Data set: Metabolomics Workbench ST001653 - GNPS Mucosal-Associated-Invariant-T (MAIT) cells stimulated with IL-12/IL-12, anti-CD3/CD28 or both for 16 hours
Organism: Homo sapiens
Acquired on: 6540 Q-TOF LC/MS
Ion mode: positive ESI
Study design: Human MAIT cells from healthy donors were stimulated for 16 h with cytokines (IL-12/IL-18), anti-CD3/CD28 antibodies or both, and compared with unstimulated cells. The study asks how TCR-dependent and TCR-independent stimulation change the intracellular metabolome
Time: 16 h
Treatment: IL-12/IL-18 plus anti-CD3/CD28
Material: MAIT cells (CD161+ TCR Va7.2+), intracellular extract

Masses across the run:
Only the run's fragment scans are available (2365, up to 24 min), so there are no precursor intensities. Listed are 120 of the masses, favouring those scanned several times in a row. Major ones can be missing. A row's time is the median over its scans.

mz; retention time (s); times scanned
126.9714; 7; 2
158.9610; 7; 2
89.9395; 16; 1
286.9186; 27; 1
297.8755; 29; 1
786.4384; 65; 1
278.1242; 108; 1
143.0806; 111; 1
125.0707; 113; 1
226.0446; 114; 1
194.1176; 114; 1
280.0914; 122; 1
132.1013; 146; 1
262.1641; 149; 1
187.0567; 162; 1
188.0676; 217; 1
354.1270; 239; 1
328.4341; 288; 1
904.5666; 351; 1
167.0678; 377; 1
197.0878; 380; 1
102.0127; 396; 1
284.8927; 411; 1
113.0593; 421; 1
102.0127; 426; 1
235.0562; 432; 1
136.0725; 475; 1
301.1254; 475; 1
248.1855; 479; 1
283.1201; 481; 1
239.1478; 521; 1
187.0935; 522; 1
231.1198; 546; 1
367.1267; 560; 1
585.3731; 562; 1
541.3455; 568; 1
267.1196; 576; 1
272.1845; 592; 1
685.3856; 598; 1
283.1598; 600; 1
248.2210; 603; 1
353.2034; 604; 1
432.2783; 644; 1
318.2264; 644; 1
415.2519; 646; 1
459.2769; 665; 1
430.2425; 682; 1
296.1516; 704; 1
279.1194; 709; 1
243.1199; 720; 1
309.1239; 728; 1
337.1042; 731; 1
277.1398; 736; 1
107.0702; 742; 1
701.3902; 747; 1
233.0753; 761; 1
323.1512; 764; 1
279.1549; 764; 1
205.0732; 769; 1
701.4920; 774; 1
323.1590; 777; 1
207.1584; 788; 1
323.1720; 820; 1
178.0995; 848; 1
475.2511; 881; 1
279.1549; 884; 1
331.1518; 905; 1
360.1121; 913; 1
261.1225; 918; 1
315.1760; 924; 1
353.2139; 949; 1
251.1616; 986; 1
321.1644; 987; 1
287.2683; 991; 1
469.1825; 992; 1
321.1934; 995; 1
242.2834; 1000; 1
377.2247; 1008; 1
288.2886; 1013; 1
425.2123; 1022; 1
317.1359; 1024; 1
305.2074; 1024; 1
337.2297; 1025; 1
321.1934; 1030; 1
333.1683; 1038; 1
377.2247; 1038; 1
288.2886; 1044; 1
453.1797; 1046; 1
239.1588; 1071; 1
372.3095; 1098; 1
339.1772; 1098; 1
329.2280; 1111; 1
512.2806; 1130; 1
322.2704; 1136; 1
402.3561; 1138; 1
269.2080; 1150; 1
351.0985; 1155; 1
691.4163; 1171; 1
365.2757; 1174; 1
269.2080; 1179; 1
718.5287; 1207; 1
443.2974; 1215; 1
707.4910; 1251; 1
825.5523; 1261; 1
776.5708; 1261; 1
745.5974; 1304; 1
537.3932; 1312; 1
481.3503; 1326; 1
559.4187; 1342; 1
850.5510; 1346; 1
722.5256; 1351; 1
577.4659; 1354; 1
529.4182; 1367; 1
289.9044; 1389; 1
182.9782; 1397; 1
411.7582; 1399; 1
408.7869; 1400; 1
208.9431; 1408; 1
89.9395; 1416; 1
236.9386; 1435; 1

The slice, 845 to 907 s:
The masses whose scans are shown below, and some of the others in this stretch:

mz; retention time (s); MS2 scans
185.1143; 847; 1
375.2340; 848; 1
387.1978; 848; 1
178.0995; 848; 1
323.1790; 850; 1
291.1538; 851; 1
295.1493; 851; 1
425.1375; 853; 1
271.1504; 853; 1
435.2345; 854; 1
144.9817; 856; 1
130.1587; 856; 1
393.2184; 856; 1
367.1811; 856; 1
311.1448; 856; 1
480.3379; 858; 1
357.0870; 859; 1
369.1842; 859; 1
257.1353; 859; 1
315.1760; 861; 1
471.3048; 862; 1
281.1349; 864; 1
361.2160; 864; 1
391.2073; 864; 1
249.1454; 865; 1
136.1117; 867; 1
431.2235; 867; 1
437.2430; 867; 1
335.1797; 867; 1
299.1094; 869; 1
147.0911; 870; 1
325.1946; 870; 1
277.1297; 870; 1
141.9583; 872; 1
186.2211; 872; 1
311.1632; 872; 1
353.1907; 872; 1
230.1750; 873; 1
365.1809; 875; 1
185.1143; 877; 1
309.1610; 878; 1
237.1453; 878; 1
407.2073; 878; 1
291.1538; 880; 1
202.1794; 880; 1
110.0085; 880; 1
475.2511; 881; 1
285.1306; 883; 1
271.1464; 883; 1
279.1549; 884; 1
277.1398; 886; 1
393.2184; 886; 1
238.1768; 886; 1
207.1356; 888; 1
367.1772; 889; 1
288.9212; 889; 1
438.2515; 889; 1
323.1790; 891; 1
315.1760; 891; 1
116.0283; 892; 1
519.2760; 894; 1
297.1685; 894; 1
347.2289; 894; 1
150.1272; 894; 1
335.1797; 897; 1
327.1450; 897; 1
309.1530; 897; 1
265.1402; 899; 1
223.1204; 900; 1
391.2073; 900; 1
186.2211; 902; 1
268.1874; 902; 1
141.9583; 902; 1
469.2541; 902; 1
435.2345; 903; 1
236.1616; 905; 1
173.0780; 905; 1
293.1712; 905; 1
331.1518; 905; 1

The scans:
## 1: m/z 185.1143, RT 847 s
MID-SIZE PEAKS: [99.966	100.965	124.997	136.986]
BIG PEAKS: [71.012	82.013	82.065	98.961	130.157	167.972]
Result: Formula: undetermined. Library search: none.

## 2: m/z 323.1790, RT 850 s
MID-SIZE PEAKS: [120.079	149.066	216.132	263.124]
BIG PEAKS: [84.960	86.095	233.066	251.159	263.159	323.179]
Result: Neutral losses: C2H4O2 to 263.159. Formula: undetermined. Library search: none.

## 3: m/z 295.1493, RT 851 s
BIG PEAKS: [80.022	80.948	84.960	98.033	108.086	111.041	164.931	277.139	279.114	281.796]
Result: Neutral losses: H2O to 277.139. Formula: undetermined. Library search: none.

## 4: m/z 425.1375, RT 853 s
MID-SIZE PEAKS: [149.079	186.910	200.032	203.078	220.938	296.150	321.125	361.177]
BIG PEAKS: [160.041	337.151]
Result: Tentative composition C19H25N2O7S+. Confidence 0.57.
Ranked candidates for C19H24N2O7S [M+H]+:
  Furbucillin, CC(C)CC(OC(=O)c1ccco1)C(=O)NC1C(=O)N2C1SC(C)(C)C2C(=O)O, p=0.45
  something else, p=0.55
Assigned peaks:
  361.177 C19H25N2O5+ (loss of O2S)
  337.151 C17H23NO6+•
  296.150 C15H22NO5+
  200.032 C8H8O6+•

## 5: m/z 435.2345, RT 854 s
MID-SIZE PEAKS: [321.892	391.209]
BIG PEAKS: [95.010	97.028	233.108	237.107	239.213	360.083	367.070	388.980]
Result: Formula: undetermined. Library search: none.

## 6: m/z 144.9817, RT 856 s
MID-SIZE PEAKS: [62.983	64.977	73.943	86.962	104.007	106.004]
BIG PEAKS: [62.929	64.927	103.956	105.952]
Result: Likely inorganic or metal-containing ion. Confidence 0.80.

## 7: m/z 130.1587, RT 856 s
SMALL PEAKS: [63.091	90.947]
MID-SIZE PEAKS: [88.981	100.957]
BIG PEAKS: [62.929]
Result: Tentative composition C8H20N+. Some main peaks are unassigned, so the spectrum may be mixed.

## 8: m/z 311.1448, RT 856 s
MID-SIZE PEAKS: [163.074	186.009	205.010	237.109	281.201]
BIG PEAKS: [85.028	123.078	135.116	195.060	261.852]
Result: Formula: undetermined. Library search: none.

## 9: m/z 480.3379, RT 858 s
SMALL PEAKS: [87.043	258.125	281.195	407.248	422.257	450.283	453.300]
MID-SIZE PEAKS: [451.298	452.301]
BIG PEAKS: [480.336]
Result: Tentative composition C33H42N3+.

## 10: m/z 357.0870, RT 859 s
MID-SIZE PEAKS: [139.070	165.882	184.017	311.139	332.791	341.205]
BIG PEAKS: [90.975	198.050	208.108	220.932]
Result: Tentative composition C16H18N2NaO4S+. A better scan would help confirm this. Some main peaks are unassigned, so the spectrum may be mixed.

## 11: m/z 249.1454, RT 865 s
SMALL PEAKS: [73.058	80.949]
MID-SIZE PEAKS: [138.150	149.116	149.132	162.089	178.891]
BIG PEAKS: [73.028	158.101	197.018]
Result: Formula: undetermined. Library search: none.

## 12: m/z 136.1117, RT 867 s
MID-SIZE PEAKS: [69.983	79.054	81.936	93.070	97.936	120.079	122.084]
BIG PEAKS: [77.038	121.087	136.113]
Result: The ion is C9H14N+.

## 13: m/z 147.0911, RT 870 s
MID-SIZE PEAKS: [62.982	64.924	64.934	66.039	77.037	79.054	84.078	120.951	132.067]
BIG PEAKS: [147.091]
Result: Tentative composition C9H11N2+. A better scan would help confirm this.

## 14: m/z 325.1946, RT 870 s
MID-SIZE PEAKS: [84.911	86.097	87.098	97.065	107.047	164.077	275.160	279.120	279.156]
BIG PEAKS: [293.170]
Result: Formula: undetermined. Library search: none.

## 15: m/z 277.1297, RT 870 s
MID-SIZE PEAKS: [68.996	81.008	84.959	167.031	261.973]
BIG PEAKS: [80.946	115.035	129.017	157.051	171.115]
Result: Tentative composition C12H21O7+. A better scan would help confirm this. Some main peaks are unassigned, so the spectrum may be mixed.

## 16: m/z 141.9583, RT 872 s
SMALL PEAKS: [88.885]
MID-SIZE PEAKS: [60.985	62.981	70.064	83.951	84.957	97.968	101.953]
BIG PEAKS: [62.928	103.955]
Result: Likely inorganic or metal-containing ion. Confidence 0.80.

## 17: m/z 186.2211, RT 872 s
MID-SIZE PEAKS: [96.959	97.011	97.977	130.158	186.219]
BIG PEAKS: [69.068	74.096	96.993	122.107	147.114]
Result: The ion is C12H28N+. Some main peaks are unassigned, so the spectrum may be mixed.

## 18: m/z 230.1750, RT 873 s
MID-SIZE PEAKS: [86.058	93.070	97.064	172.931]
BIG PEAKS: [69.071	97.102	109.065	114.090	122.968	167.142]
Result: The ion is C12H24NO3+. Some main peaks are unassigned, so the spectrum may be mixed.

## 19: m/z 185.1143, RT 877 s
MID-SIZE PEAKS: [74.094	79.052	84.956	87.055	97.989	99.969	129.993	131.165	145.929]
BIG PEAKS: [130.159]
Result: Formula: undetermined. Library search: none.

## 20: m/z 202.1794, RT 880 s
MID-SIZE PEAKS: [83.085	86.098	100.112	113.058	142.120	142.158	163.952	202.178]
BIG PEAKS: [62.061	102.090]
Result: The ion is C11H24NO2+. A better scan would help confirm this. Confidence 0.95.
Ranked candidates for C11H23NO2 [M+H]+:
  4-Hydroxy-1-(2-hydroxyethyl)-2,2,6,6-tetramethylpiperidine, CC1(C)CC(O)CC(C)(C)N1CCO, p=0.28
  something else, p=0.72
Assigned peaks:
  202.178 precursor
  142.158 C9H20N+ (loss of C2H4O2)
  102.090 C5H12NO+
  100.112 C6H14N+
  83.085 C6H11+
  62.061 C2H8NO+

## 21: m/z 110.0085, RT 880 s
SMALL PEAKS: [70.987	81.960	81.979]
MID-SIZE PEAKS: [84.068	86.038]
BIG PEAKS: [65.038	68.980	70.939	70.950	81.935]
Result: Likely inorganic or metal-containing ion. Confidence 0.65.

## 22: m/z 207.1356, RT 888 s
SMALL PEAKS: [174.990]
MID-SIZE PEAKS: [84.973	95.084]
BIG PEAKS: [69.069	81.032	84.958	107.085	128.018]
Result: Tentative composition C11H20NaO2+. Confidence 0.59.
Ranked candidates for C11H20O2 [M+Na]+:
  CCCCCCC1(C)CCC(=O)O1, p=0.25
  something else, p=0.75
Assigned peaks:
  107.085 C8H11+
  81.032 C3H6NaO+
  69.069 C5H9+

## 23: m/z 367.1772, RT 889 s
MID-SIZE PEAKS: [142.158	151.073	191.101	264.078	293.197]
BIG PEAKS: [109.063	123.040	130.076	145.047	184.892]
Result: Formula: undetermined. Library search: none.

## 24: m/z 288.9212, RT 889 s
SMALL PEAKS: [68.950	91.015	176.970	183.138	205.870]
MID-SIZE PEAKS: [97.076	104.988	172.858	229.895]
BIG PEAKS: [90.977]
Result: Likely inorganic or metal-containing ion. Confidence 0.65.

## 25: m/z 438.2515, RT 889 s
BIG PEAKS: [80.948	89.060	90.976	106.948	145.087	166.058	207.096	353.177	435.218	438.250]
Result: Formula: undetermined. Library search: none.

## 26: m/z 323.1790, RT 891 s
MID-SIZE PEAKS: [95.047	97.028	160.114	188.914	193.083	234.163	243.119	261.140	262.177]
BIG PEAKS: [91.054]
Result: Formula: undetermined. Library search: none.

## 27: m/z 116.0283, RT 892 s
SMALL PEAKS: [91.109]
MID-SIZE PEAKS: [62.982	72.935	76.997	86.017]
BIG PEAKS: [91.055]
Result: Neutral losses: CH2O to 86.017. Formula: undetermined. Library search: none.

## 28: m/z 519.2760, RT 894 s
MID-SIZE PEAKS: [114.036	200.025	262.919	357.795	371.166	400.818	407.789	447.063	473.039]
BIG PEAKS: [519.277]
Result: Tentative composition C23H44NaO11+. This ion alone may not settle the call.

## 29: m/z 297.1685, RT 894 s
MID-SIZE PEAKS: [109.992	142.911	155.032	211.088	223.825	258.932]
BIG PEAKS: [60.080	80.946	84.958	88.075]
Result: Formula: undetermined. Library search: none.

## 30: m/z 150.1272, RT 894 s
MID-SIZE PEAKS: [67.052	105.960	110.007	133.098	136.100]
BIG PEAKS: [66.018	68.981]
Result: Tentative composition C10H16N+. A better scan would help confirm this. Some main peaks are unassigned, so the spectrum may be mixed.

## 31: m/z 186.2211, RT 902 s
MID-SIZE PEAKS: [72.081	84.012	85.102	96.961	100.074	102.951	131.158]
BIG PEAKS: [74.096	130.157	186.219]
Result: Formula: undetermined. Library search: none.

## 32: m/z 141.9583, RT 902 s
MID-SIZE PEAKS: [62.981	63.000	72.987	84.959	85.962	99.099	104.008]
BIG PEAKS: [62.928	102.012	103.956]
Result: Likely inorganic or metal-containing ion. A better scan would help confirm this. Confidence 0.78.

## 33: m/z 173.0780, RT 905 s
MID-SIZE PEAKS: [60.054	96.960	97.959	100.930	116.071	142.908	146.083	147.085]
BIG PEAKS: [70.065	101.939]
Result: Formula: undetermined. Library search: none.

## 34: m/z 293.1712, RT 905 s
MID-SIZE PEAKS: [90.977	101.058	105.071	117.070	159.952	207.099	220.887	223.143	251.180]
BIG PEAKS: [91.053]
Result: Formula: undetermined. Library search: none.

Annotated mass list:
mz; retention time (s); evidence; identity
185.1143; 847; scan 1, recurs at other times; no label (perhaps background, or a peak's tail)
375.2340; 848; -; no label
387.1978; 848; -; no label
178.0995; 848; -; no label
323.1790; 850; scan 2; no label
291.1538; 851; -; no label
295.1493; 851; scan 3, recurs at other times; no label (perhaps background, or a peak's tail)
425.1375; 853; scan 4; tentatively C19H25N2O7S+
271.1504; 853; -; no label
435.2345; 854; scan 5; no label
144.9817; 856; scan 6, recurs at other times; probably an inorganic or metal-containing ion (perhaps background, or a peak's tail)
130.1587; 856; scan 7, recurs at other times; tentatively C8H20N+ (the spectrum may be mixed) (perhaps background, or a peak's tail)
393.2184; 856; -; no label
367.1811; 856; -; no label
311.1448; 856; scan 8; no label
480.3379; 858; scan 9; tentatively C33H42N3+
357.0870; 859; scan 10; tentatively C16H18N2NaO4S+ (the spectrum may be mixed)
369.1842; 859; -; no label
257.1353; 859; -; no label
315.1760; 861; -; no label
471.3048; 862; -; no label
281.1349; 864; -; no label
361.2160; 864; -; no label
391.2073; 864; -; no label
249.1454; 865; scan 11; no label
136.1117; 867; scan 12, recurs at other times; probably C9H14N+ (perhaps background, or a peak's tail)
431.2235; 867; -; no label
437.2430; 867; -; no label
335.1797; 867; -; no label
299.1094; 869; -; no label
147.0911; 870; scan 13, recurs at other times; tentatively C9H11N2+ (perhaps background, or a peak's tail)
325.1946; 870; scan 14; no label
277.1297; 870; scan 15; tentatively C12H21O7+ (the spectrum may be mixed)
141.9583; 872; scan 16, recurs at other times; probably an inorganic or metal-containing ion (perhaps background, or a peak's tail)
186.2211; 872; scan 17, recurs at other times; probably C12H28N+ (the spectrum may be mixed) (perhaps background, or a peak's tail)
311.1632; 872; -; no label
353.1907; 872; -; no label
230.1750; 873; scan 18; probably C12H24NO3+ (the spectrum may be mixed)
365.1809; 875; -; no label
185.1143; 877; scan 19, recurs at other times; no label (perhaps background, or a peak's tail)
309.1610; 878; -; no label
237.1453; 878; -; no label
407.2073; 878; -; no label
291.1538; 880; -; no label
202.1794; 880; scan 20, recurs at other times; probably C11H24NO2+ (perhaps background, or a peak's tail)
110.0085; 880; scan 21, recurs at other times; probably an inorganic or metal-containing ion (perhaps background, or a peak's tail)
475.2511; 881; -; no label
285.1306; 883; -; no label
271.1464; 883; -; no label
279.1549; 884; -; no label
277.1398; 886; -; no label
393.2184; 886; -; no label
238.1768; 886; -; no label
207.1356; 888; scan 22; tentatively C11H20NaO2+
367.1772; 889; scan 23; no label
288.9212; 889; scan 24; probably an inorganic or metal-containing ion
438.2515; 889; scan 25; no label
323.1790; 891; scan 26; no label
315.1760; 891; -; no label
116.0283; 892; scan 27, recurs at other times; no label (perhaps background, or a peak's tail)
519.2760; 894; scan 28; tentatively C23H44NaO11+
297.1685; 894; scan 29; no label
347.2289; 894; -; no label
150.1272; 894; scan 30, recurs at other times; tentatively C10H16N+ (the spectrum may be mixed) (perhaps background, or a peak's tail)
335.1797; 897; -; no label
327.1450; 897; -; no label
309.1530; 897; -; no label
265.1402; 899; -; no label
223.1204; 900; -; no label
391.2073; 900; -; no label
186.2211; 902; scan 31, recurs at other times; no label (perhaps background, or a peak's tail)
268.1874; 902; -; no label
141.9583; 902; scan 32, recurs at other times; probably an inorganic or metal-containing ion (perhaps background, or a peak's tail)
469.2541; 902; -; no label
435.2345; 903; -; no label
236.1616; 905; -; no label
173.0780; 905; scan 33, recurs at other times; no label (perhaps background, or a peak's tail)
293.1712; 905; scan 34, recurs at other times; no label (perhaps background, or a peak's tail)
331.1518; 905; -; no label